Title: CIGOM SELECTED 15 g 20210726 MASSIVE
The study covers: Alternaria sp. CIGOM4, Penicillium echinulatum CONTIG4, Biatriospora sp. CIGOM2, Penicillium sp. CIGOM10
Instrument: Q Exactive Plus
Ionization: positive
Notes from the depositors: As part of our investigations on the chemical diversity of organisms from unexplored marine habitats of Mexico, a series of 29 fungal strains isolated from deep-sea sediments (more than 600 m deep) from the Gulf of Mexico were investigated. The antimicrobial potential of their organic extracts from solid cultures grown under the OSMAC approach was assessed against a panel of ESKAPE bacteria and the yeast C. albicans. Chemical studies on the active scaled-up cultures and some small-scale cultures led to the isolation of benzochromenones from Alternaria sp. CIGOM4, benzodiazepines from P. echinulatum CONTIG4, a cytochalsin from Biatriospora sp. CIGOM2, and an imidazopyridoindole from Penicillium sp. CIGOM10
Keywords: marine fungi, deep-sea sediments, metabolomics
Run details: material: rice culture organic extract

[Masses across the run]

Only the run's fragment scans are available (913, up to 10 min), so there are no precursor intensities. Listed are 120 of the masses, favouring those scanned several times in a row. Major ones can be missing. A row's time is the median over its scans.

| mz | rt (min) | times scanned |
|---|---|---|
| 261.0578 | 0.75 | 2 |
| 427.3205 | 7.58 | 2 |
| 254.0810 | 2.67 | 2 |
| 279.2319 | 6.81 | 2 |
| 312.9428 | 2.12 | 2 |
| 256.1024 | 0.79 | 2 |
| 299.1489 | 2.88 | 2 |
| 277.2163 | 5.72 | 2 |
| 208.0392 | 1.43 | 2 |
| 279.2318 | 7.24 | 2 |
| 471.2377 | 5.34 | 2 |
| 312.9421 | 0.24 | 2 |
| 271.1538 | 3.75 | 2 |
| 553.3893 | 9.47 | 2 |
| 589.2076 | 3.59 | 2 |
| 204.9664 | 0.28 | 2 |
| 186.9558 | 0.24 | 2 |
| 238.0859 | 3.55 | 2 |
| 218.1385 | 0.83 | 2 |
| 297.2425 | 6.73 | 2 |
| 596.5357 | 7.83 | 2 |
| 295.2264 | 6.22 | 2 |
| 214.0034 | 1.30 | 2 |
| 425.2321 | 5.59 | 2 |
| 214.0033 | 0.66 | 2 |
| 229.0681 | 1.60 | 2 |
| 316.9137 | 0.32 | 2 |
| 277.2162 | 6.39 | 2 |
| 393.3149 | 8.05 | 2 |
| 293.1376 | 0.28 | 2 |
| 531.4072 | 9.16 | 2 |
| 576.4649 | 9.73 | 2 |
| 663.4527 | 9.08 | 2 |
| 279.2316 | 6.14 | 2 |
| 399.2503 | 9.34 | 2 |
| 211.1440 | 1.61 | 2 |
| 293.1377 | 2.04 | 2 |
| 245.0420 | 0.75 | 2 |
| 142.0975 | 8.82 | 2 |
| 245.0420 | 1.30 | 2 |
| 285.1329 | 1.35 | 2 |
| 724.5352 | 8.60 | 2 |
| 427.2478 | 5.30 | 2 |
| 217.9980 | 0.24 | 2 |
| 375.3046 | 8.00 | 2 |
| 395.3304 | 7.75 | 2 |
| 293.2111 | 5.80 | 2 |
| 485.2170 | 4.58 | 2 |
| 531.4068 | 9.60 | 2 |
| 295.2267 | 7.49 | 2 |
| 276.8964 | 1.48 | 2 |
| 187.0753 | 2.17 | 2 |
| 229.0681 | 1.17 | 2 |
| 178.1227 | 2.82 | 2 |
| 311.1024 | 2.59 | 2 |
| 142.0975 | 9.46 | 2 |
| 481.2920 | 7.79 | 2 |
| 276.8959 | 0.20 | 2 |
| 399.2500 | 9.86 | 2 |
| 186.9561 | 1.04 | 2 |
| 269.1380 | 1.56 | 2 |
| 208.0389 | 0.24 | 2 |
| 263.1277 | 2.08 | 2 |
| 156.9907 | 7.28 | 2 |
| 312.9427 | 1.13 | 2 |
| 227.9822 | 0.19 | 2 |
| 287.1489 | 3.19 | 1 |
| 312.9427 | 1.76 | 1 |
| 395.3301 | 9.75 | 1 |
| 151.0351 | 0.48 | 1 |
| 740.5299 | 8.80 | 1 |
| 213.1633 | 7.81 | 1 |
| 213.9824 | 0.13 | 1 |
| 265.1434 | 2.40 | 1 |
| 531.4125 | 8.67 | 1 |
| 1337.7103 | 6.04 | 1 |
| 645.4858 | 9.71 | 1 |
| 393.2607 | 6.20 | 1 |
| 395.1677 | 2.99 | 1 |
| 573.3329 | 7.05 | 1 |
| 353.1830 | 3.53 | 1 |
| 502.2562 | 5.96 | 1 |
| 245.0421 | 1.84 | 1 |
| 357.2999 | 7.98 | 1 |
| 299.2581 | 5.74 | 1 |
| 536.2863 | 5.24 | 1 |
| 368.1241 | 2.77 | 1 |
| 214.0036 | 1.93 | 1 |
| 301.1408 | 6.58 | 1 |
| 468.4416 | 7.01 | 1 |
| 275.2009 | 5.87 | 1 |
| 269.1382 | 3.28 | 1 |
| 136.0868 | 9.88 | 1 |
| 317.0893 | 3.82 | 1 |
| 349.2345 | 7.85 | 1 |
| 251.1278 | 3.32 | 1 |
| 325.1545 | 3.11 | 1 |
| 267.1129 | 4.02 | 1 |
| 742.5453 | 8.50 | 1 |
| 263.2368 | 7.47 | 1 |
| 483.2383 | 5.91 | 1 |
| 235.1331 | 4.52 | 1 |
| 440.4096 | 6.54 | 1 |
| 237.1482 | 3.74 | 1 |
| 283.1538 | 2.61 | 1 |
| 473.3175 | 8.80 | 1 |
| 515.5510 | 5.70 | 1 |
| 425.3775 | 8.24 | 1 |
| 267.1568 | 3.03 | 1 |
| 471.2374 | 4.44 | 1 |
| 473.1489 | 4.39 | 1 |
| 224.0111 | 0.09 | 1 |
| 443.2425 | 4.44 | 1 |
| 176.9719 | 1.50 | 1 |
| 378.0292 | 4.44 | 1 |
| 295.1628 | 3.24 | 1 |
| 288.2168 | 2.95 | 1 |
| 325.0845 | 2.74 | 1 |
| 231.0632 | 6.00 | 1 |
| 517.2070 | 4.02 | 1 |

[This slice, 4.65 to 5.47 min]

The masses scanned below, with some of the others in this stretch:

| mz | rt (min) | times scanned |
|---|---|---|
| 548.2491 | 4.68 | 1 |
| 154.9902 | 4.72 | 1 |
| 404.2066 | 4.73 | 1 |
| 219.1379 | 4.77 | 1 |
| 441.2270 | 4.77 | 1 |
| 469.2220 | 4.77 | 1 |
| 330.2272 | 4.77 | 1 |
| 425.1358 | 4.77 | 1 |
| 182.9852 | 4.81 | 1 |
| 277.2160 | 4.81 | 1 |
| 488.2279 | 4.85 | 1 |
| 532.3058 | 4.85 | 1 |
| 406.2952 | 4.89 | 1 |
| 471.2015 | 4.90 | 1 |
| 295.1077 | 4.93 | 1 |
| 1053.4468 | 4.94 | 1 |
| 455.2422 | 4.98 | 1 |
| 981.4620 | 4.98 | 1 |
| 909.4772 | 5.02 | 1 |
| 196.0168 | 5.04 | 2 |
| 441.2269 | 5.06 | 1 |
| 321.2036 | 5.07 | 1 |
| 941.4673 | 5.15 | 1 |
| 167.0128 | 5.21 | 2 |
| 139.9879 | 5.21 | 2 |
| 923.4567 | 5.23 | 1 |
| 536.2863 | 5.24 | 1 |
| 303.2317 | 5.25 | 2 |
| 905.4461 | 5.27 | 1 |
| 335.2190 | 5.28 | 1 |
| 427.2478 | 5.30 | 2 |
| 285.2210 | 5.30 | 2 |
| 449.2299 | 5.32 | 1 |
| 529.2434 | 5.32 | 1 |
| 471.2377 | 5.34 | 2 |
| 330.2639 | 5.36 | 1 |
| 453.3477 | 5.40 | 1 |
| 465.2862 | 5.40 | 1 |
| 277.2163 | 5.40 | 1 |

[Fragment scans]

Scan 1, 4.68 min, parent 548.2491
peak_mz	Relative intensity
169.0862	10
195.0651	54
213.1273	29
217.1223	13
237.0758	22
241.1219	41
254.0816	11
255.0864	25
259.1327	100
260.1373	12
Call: Tentative composition C28H38NO10+. Estimated probability 0.57.
Peaks:
m/z 169.0862 C9H13O3+
m/z 195.0651 C10H11O4+
m/z 213.1273 C15H17O+
m/z 217.1223 C14H17O2+
m/z 237.0758 C12H13O5+
m/z 241.1219 C16H17O2+
m/z 254.0816 C15H12NO3+
m/z 255.0864 C12H15O6+
m/z 259.1327 C16H19O3+

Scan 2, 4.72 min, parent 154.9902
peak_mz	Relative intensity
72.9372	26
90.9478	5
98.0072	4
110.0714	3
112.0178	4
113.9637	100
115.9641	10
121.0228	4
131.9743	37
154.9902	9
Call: Reads as inorganic or metal-containing ion. Estimated probability 0.80.

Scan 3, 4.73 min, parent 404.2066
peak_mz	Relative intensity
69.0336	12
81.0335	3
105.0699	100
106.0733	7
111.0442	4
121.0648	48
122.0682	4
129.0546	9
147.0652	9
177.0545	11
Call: C22H30NO6+; most likely C22H26O6 as [M+NH4]+. No structure assigned. Estimated probability 0.97.
Peaks:
m/z 69.0336 C4H5O+
m/z 105.0699 C8H9+
m/z 111.0442 C6H7O2+
m/z 121.0648 C8H9O+
m/z 129.0546 C6H9O3+
m/z 147.0652 C6H11O4+
m/z 177.0545 C10H9O3+
Structure candidates for C22H26O6 [M+NH4]+, most likely first:
Cc1ccc(C2OC3COC(c4ccc(C)cc4)OC3C(C(O)CO)O2)cc1: 0.47
Cc1ccc(C2OCC(C(O)C(O)C3COC(c4ccc(C)cc4)O3)O2)cc1: 0.09
Cc1ccccc1C1OC2COC(c3ccccc3C)OC2C(C(O)CO)O1: 0.04
Cc1ccc(C2OCC(C3OC(c4ccc(C)cc4)OC3C(O)CO)O2)cc1: 0.03
other: 0.37

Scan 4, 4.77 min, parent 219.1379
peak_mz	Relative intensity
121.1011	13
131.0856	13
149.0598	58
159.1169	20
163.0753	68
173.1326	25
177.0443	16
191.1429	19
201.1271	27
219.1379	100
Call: The ion is C14H19O2+. Estimated probability 1.00.
Peaks:
m/z 121.1011 C9H13+
m/z 131.0856 C10H11+
m/z 149.0598 C9H9O2+
m/z 159.1169 C12H15+
m/z 163.0753 C10H11O2+
m/z 173.1326 C13H17+
m/z 191.1429 C13H19O+
m/z 201.1271 C14H17O+
m/z 219.1379 precursor

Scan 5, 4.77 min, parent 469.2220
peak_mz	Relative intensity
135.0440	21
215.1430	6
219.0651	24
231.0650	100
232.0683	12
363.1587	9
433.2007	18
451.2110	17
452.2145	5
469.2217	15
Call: The ion is C27H33O7+. Estimated probability 0.99.
Peaks:
m/z 135.0440 C8H7O2+
m/z 215.1430 C15H19O+
m/z 219.0651 C12H11O4+
m/z 231.0650 C13H11O4+
m/z 363.1587 C23H23O4+
m/z 433.2007 C27H29O5+
m/z 451.2110 C27H31O6+
m/z 469.2217 precursor

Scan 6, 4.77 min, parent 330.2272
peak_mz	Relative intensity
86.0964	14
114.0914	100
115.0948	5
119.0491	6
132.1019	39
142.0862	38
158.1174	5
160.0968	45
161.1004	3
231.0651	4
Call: C17H32NO5+; most likely C17H31NO5 as [M+H]+. No structure assigned. Estimated probability 0.86. Class: Carboxylic acids and derivatives.
Peaks:
m/z 86.0964 C5H12N+
m/z 114.0914 C6H12NO+
m/z 119.0491 C8H7O+
m/z 132.1019 C6H14NO2+
m/z 142.0862 C7H12NO2+
m/z 158.1174 C8H16NO2+
m/z 160.0968 C7H14NO3+

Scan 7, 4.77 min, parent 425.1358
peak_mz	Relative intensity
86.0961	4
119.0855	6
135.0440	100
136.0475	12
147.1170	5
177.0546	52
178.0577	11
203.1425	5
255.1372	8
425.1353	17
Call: Appears at about the same time as scan 3, and together they fit one molecule, C22H26O6, as [M+NH4]+ there and [M+K]+ here. That would make the ion C22H26KO6+.
Peaks:
m/z 119.0855 C9H11+
m/z 135.0440 C8H7O2+
m/z 147.1170 C11H15+
m/z 177.0546 C10H9O3+
m/z 203.1425 C14H19O+
m/z 255.1372 C17H19O2+
m/z 425.1353 precursor

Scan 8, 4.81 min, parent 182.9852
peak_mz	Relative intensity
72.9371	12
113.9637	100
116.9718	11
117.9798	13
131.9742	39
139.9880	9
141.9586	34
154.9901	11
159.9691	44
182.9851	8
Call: Reads as inorganic or metal-containing ion. Estimated probability 0.80.

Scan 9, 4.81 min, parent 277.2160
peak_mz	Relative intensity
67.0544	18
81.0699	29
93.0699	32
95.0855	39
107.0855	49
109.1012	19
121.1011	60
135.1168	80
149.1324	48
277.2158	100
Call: The ion is C18H29O2+. Estimated probability 1.00.
Peaks:
m/z 67.0544 C5H7+
m/z 81.0699 C6H9+
m/z 93.0699 C7H9+
m/z 95.0855 C7H11+
m/z 107.0855 C8H11+
m/z 109.1012 C8H13+
m/z 121.1011 C9H13+
m/z 135.1168 C10H15+
m/z 149.1324 C11H17+
m/z 277.2158 precursor

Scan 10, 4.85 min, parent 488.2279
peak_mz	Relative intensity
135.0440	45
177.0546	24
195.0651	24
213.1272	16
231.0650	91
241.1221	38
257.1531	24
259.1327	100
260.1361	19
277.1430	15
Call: Tentative composition C26H34NO8+. Estimated probability 0.80.
Peaks:
m/z 135.0440 C8H7O2+
m/z 177.0546 C10H9O3+
m/z 195.0651 C10H11O4+
m/z 213.1272 C15H17O+
m/z 231.0650 C13H11O4+
m/z 241.1221 C16H17O2+
m/z 257.1531 C17H21O2+
m/z 259.1327 C16H19O3+
m/z 277.1430 C16H21O4+

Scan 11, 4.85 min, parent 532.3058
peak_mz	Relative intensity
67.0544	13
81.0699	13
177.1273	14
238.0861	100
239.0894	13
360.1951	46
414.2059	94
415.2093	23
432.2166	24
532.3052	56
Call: Fragments with one fitting formula: 81.0699 C6H9+, 67.0544 C5H7+.

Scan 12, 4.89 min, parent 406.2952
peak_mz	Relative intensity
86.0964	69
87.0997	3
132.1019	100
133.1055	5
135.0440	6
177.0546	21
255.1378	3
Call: C24H40NO4+; most likely C24H39NO4 as [M+H]+. No structure assigned. Estimated probability 0.80. Class: Carboxylic acids and derivatives.
Peaks:
m/z 86.0964 C5H12N+
m/z 132.1019 C6H14NO2+
m/z 135.0440 C8H7O2+
m/z 177.0546 C10H9O3+

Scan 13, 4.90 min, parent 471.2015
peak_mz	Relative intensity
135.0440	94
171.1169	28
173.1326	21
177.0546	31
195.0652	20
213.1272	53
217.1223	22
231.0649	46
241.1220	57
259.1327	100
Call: Tentative composition C26H31O8+. Estimated probability 0.53.
Peaks:
m/z 135.0440 C8H7O2+
m/z 171.1169 C13H15+
m/z 173.1326 C13H17+
m/z 177.0546 C10H9O3+
m/z 195.0652 C10H11O4+
m/z 213.1272 C15H17O+
m/z 217.1223 C14H17O2+
m/z 231.0649 C13H11O4+
m/z 241.1220 C16H17O2+
m/z 259.1327 C16H19O3+

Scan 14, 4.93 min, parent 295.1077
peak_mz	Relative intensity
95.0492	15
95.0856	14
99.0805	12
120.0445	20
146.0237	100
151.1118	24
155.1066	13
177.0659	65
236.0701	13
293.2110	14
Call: [M+H]+ of C17H14N2O3; probably cyclopenin, CN1C(=O)c2ccccc2N=C(O)C12OC2c1ccccc1 or a near isomer. Estimated probability 0.87. Class: Benzodiazepines.
Peaks:
m/z 95.0492 C6H7O+
m/z 120.0445 C7H6NO+
m/z 177.0659 C9H9N2O2+
m/z 236.0701 C15H10NO2+
Structure candidates for C17H14N2O3 [M+H]+, most likely first:
cyclopenin, CN1C(=O)c2ccccc2N=C(O)C12OC2c1ccccc1: 0.30
other: 0.70

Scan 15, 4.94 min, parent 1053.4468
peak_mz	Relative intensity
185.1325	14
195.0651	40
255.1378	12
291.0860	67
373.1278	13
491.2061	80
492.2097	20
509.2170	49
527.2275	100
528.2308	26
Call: Tentative composition C58H69O18+. Estimated probability 0.76.
Peaks:
m/z 185.1325 C14H17+
m/z 195.0651 C10H11O4+
m/z 255.1378 C17H19O2+
m/z 291.0860 C15H15O6+
m/z 373.1278 C20H21O7+
m/z 491.2061 C29H31O7+
m/z 509.2170 C29H33O8+

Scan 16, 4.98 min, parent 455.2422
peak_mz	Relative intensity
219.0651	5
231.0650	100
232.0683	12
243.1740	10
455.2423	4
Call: The ion is C27H35O6+. Estimated probability 0.99. Class: Naphthopyrans.
Peaks:
m/z 219.0651 C12H11O4+
m/z 231.0650 C13H11O4+
m/z 243.1740 C17H23O+
m/z 455.2423 precursor

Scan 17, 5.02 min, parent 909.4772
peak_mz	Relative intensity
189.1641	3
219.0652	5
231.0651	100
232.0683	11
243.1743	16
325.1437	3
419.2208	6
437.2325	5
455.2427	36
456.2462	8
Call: C54H69O12+; most likely C27H34O6 as [2M+H]+. No structure assigned. Another ion of the same compound would help confirm this. Estimated probability 0.85.
Peaks:
m/z 219.0652 C12H11O4+
m/z 231.0651 C13H11O4+
m/z 243.1743 C17H23O+
m/z 419.2208 C27H31O4+
m/z 437.2325 C27H33O5+
m/z 455.2427 C27H35O6+

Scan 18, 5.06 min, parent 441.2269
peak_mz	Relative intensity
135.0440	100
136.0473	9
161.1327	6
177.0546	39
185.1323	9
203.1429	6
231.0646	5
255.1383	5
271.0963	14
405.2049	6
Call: The ion is C26H33O6+. Estimated probability 0.95.
Peaks:
m/z 135.0440 C8H7O2+
m/z 161.1327 C12H17+
m/z 177.0546 C10H9O3+
m/z 185.1323 C14H17+
m/z 203.1429 C14H19O+
m/z 231.0646 C13H11O4+
m/z 255.1383 C17H19O2+
m/z 271.0963 C16H15O4+
m/z 405.2049 C26H29O4+

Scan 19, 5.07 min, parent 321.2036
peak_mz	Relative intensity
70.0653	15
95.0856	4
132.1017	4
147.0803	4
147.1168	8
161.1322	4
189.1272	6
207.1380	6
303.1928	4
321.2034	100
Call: Losses from the precursor: H2O to 303.1928. Fragments with one fitting formula: 132.1017 C6H14NO2+, 95.0856 C7H11+, 70.0653 C4H8N+.

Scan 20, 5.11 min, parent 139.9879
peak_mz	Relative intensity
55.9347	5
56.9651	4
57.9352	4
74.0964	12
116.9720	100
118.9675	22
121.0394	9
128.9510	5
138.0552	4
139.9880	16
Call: Reads as inorganic or metal-containing ion. Estimated probability 0.80.

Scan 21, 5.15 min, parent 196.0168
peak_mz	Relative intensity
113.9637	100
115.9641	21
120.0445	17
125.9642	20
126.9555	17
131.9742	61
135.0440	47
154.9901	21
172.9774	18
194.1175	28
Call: Reads as inorganic or metal-containing ion. Estimated probability 0.80.

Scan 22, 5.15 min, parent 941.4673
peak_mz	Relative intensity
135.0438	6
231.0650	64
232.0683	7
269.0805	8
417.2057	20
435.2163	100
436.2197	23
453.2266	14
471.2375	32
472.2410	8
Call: The ion is C54H69O14+. Estimated probability 0.99.
Peaks:
m/z 135.0438 C8H7O2+
m/z 231.0650 C13H11O4+
m/z 269.0805 C16H13O4+
m/z 417.2057 C27H29O4+
m/z 435.2163 C27H31O5+
m/z 453.2266 C27H33O6+
m/z 471.2375 C27H35O7+
Structure candidates for C27H34O7 [2M+H]+, most likely first:
Arigsugacin I, COc1ccc(-c2cc3c(c(=O)o2)CC2(O)C(C)(CCC4(O)C(C)(C)C(O)CCC24C)O3)cc1: 0.19
COc1ccc(-c2cc3c(c(=O)o2)C(O)C2C(C)(CCC4(O)C(C)(C)C(O)CCC24C)O3)cc1 (in silico): 0.04
other: 0.77

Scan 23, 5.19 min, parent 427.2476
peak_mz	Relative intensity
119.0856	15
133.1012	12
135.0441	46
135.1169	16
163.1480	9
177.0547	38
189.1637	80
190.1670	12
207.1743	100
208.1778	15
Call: C26H35O5+; most likely C26H34O5 as [M+H]+. No structure assigned. Estimated probability 0.77.
Peaks:
m/z 119.0856 C9H11+
m/z 133.1012 C10H13+
m/z 135.0441 C8H7O2+
m/z 135.1169 C10H15+
m/z 163.1480 C12H19+
m/z 177.0547 C10H9O3+
m/z 189.1637 C14H21+
m/z 207.1743 C14H23O+

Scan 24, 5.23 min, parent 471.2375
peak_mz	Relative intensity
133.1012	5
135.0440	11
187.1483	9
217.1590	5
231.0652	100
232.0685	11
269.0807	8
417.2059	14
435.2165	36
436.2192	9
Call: C27H35O7+; most likely C27H34O7 as [M+H]+. No structure assigned. Estimated probability 0.99. Class: Naphthopyrans.
Peaks:
m/z 133.1012 C10H13+
m/z 135.0440 C8H7O2+
m/z 187.1483 C14H19+
m/z 217.1590 C15H21O+
m/z 231.0652 C13H11O4+
m/z 269.0807 C16H13O4+
m/z 417.2059 C27H29O4+
m/z 435.2165 C27H31O5+
Structure candidates for C27H34O7 [M+H]+, most likely first:
Arigsugacin I, COc1ccc(-c2cc3c(c(=O)o2)CC2(O)C(C)(CCC4(O)C(C)(C)C(O)CCC24C)O3)cc1: 0.06
COc1ccc(-c2cc3c(c(=O)o2)C(O)C2C(C)(CCC4(O)C(C)(C)C(O)CCC24C)O3)cc1 (in silico): 0.04
other: 0.90

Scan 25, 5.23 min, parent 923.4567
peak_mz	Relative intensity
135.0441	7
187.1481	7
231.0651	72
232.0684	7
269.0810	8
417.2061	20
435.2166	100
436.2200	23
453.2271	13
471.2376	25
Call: The ion is C54H67O13+. Another ion of the same compound would help confirm this. Estimated probability 0.91.
Peaks:
m/z 135.0441 C8H7O2+
m/z 187.1481 C14H19+
m/z 231.0651 C13H11O4+
m/z 269.0810 C16H13O4+
m/z 417.2061 C27H29O4+
m/z 435.2166 C27H31O5+
m/z 453.2271 C27H33O6+
m/z 471.2376 C27H35O7+

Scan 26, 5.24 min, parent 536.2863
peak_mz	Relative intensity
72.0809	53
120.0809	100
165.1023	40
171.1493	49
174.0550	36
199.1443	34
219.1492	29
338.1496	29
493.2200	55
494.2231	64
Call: C29H38N5O5+; most likely C29H37N5O5 as [M+H]+. No structure assigned. Estimated probability 0.83.
Peaks:
m/z 72.0809 C4H10N+
m/z 120.0809 C8H10N+
m/z 165.1023 C9H13N2O+
m/z 171.1493 C9H19N2O+
m/z 174.0550 C10H8NO2+
m/z 199.1443 C10H19N2O2+
m/z 219.1492 C13H19N2O+
m/z 338.1496 C19H20N3O3+

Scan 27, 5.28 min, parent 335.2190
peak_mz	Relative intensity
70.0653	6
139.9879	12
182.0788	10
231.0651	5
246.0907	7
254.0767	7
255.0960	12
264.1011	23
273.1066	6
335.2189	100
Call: Fragments with one fitting formula: 70.0653 C4H8N+.

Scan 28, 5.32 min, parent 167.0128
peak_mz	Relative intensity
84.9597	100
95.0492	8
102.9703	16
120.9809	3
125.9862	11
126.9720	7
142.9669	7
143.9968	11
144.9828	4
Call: Reads as inorganic or metal-containing ion. Estimated probability 0.80.

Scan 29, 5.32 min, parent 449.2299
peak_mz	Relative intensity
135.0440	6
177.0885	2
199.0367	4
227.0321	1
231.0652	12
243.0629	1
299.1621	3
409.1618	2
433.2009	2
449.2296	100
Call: Elutes with scan 23, and together they fit one molecule, C26H34O5, as [M+H]+ there and [M+Na]+ here. So this ion is probably C26H34NaO5+.
Peaks:
m/z 135.0440 C8H7O2+
m/z 177.0885 C9H14NaO2+
m/z 199.0367 C10H8NaO3+
m/z 227.0321 C11H8NaO4+
m/z 231.0652 C13H11O4+
m/z 243.0629 C12H12NaO4+
m/z 299.1621 C17H24NaO3+
m/z 449.2296 precursor

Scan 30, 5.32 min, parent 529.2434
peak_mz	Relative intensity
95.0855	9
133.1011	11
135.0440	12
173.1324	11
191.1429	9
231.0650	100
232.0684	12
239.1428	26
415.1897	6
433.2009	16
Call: [M+H]+ of C29H36O9; a weak lead is Arisugacin H, COc1ccc(-c2cc3c(c(=O)o2)CC2(O)C(C)(CCC4(O)C(C)(C)C(OC(C)=O)CC(O)C24C)O3)cc1 or something close to it. Estimated probability 0.51.
Peaks:
m/z 95.0855 C7H11+
m/z 133.1011 C10H13+
m/z 135.0440 C8H7O2+
m/z 173.1324 C13H17+
m/z 191.1429 C13H19O+
m/z 231.0650 C13H11O4+
m/z 239.1428 C17H19O+
m/z 415.1897 C27H27O4+
m/z 433.2009 C27H29O5+
Structure candidates for C29H36O9 [M+H]+, most likely first:
Arisugacin H, COc1ccc(-c2cc3c(c(=O)o2)CC2(O)C(C)(CCC4(O)C(C)(C)C(OC(C)=O)CC(O)C24C)O3)cc1: 0.33
COc1ccc(-c2cc3c(c(=O)o2)C(O)C2(O)C(C)(CCC4(O)C(C)(C)CCC(OC(C)=O)C42C)O3)cc1: 0.04
other: 0.63

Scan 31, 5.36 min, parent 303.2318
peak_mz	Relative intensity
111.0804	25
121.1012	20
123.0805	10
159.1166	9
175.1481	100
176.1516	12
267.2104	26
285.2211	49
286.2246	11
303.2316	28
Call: The ion is C20H31O2+. Estimated probability 1.00.
Peaks:
m/z 111.0804 C7H11O+
m/z 121.1012 C9H13+
m/z 123.0805 C8H11O+
m/z 159.1166 C12H15+
m/z 175.1481 C13H19+
m/z 267.2104 C20H27+
m/z 285.2211 C20H29O+
m/z 303.2316 precursor

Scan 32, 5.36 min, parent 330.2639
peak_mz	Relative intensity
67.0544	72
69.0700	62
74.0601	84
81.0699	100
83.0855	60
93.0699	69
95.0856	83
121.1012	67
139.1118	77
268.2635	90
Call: The ion is C18H36NO4+. Estimated probability 0.99.
Peaks:
m/z 67.0544 C5H7+
m/z 69.0700 C5H9+
m/z 81.0699 C6H9+
m/z 83.0855 C6H11+
m/z 93.0699 C7H9+
m/z 95.0856 C7H11+
m/z 121.1012 C9H13+
m/z 139.1118 C9H15O+
m/z 268.2635 C17H34NO+

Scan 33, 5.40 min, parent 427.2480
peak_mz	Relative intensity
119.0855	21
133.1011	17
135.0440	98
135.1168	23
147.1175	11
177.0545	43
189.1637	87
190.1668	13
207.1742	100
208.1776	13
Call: Tentative composition C26H35O5+. Estimated probability 0.77.
Peaks:
m/z 119.0855 C9H11+
m/z 133.1011 C10H13+
m/z 135.0440 C8H7O2+
m/z 135.1168 C10H15+
m/z 147.1175 C11H15+
m/z 177.0545 C10H9O3+
m/z 189.1637 C14H21+
m/z 207.1742 C14H23O+

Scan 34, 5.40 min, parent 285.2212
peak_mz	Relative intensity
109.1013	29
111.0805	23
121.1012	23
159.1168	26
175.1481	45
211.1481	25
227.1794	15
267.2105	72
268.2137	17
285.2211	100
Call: The ion is C20H29O+. Estimated probability 1.00.
Peaks:
m/z 109.1013 C8H13+
m/z 111.0805 C7H11O+
m/z 121.1012 C9H13+
m/z 159.1168 C12H15+
m/z 175.1481 C13H19+
m/z 211.1481 C16H19+
m/z 227.1794 C17H23+
m/z 267.2105 C20H27+
m/z 285.2211 precursor

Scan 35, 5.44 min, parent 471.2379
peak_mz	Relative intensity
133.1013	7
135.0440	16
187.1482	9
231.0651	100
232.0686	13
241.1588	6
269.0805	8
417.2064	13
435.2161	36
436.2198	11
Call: C27H35O7+; most likely C27H34O7 as [M+H]+. No structure assigned. Estimated probability 0.97. Class: Naphthopyrans.
Peaks:
m/z 133.1013 C10H13+
m/z 135.0440 C8H7O2+
m/z 187.1482 C14H19+
m/z 231.0651 C13H11O4+
m/z 241.1588 C17H21O+
m/z 269.0805 C16H13O4+
m/z 417.2064 C27H29O4+
m/z 435.2161 C27H31O5+
Structure candidates for C27H34O7 [M+H]+, most likely first:
Arigsugacin I, COc1ccc(-c2cc3c(c(=O)o2)CC2(O)C(C)(CCC4(O)C(C)(C)C(O)CCC24C)O3)cc1: 0.06
COc1ccc(-c2cc3c(c(=O)o2)C(O)C2C(C)(CCC4(O)C(C)(C)C(O)CCC24C)O3)cc1 (in silico): 0.04
other: 0.90

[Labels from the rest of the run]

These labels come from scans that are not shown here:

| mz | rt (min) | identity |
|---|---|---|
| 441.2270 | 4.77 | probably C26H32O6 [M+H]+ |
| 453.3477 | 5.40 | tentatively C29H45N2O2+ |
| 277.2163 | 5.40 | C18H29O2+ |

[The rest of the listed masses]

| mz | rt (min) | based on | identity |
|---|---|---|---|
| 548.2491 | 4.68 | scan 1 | tentatively C28H38NO10+ |
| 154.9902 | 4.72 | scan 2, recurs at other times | probably an inorganic or metal-containing ion (perhaps background, or a peak's tail) |
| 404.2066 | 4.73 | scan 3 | probably C22H26O6 [M+NH4]+ |
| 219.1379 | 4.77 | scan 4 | C14H19O2+ |
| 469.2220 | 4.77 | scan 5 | C27H33O7+ |
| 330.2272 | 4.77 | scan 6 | probably C17H31NO5 [M+H]+ |
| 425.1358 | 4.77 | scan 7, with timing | probably [M+K]+ of the molecule that gives 404.2066 (C22H26O6) |
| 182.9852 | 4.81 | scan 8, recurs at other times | probably an inorganic or metal-containing ion (perhaps background, or a peak's tail) |
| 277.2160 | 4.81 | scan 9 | C18H29O2+ |
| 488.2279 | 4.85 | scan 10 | tentatively C26H34NO8+ |
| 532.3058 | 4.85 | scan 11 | unknown |
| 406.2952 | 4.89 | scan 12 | probably C24H39NO4 [M+H]+ |
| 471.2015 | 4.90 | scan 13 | tentatively C26H31O8+ |
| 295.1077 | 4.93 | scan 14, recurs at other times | likely cyclopenin or an isomer, C17H14N2O3 [M+H]+ (perhaps background, or a peak's tail) |
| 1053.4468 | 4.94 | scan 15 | tentatively C58H69O18+ |
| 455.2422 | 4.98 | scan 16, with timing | probably [M+H]+ of the molecule that gives 909.4772 (C27H34O6) |
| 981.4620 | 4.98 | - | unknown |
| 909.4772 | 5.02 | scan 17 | probably C27H34O6 [2M+H]+ |
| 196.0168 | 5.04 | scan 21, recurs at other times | probably an inorganic or metal-containing ion (perhaps background, or a peak's tail) |
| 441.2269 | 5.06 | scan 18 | C26H33O6+ |
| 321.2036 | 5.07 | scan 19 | unknown |
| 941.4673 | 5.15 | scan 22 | C54H69O14+ |
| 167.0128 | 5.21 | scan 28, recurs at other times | probably an inorganic or metal-containing ion (perhaps background, or a peak's tail) |
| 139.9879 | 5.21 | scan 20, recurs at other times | probably an inorganic or metal-containing ion (perhaps background, or a peak's tail) |
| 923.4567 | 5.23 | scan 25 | probably C54H67O13+ |
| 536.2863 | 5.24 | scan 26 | probably C29H37N5O5 [M+H]+ |
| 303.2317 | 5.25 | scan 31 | C20H31O2+ |
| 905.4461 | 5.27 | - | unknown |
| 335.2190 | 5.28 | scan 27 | unknown |
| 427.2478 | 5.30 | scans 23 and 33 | probably C26H34O5 [M+H]+ |
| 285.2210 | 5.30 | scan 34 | C20H29O+ |
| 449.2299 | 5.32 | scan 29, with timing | probably [M+Na]+ of the molecule that gives 427.2478 (C26H34O5) |
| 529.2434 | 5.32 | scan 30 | tentatively Arisugacin H or an isomer, C29H36O9 [M+H]+ |
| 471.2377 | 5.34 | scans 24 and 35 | probably C27H34O7 [M+H]+ |
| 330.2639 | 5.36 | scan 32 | C18H36NO4+ |
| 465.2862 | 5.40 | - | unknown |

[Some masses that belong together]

- At 4.73 min, 2 masses probably come from one molecule, C22H26O6: 404.2066 [M+NH4]+ and 425.1358 [M+K]+.
- At 5.02 min, 2 masses probably come from one molecule, C27H34O6: 909.4772 [2M+H]+ and 455.2422 [M+H]+.
- At 5.30 min, 2 masses probably come from one molecule, C26H34O5: 427.2478 [M+H]+ and 449.2299 [M+Na]+.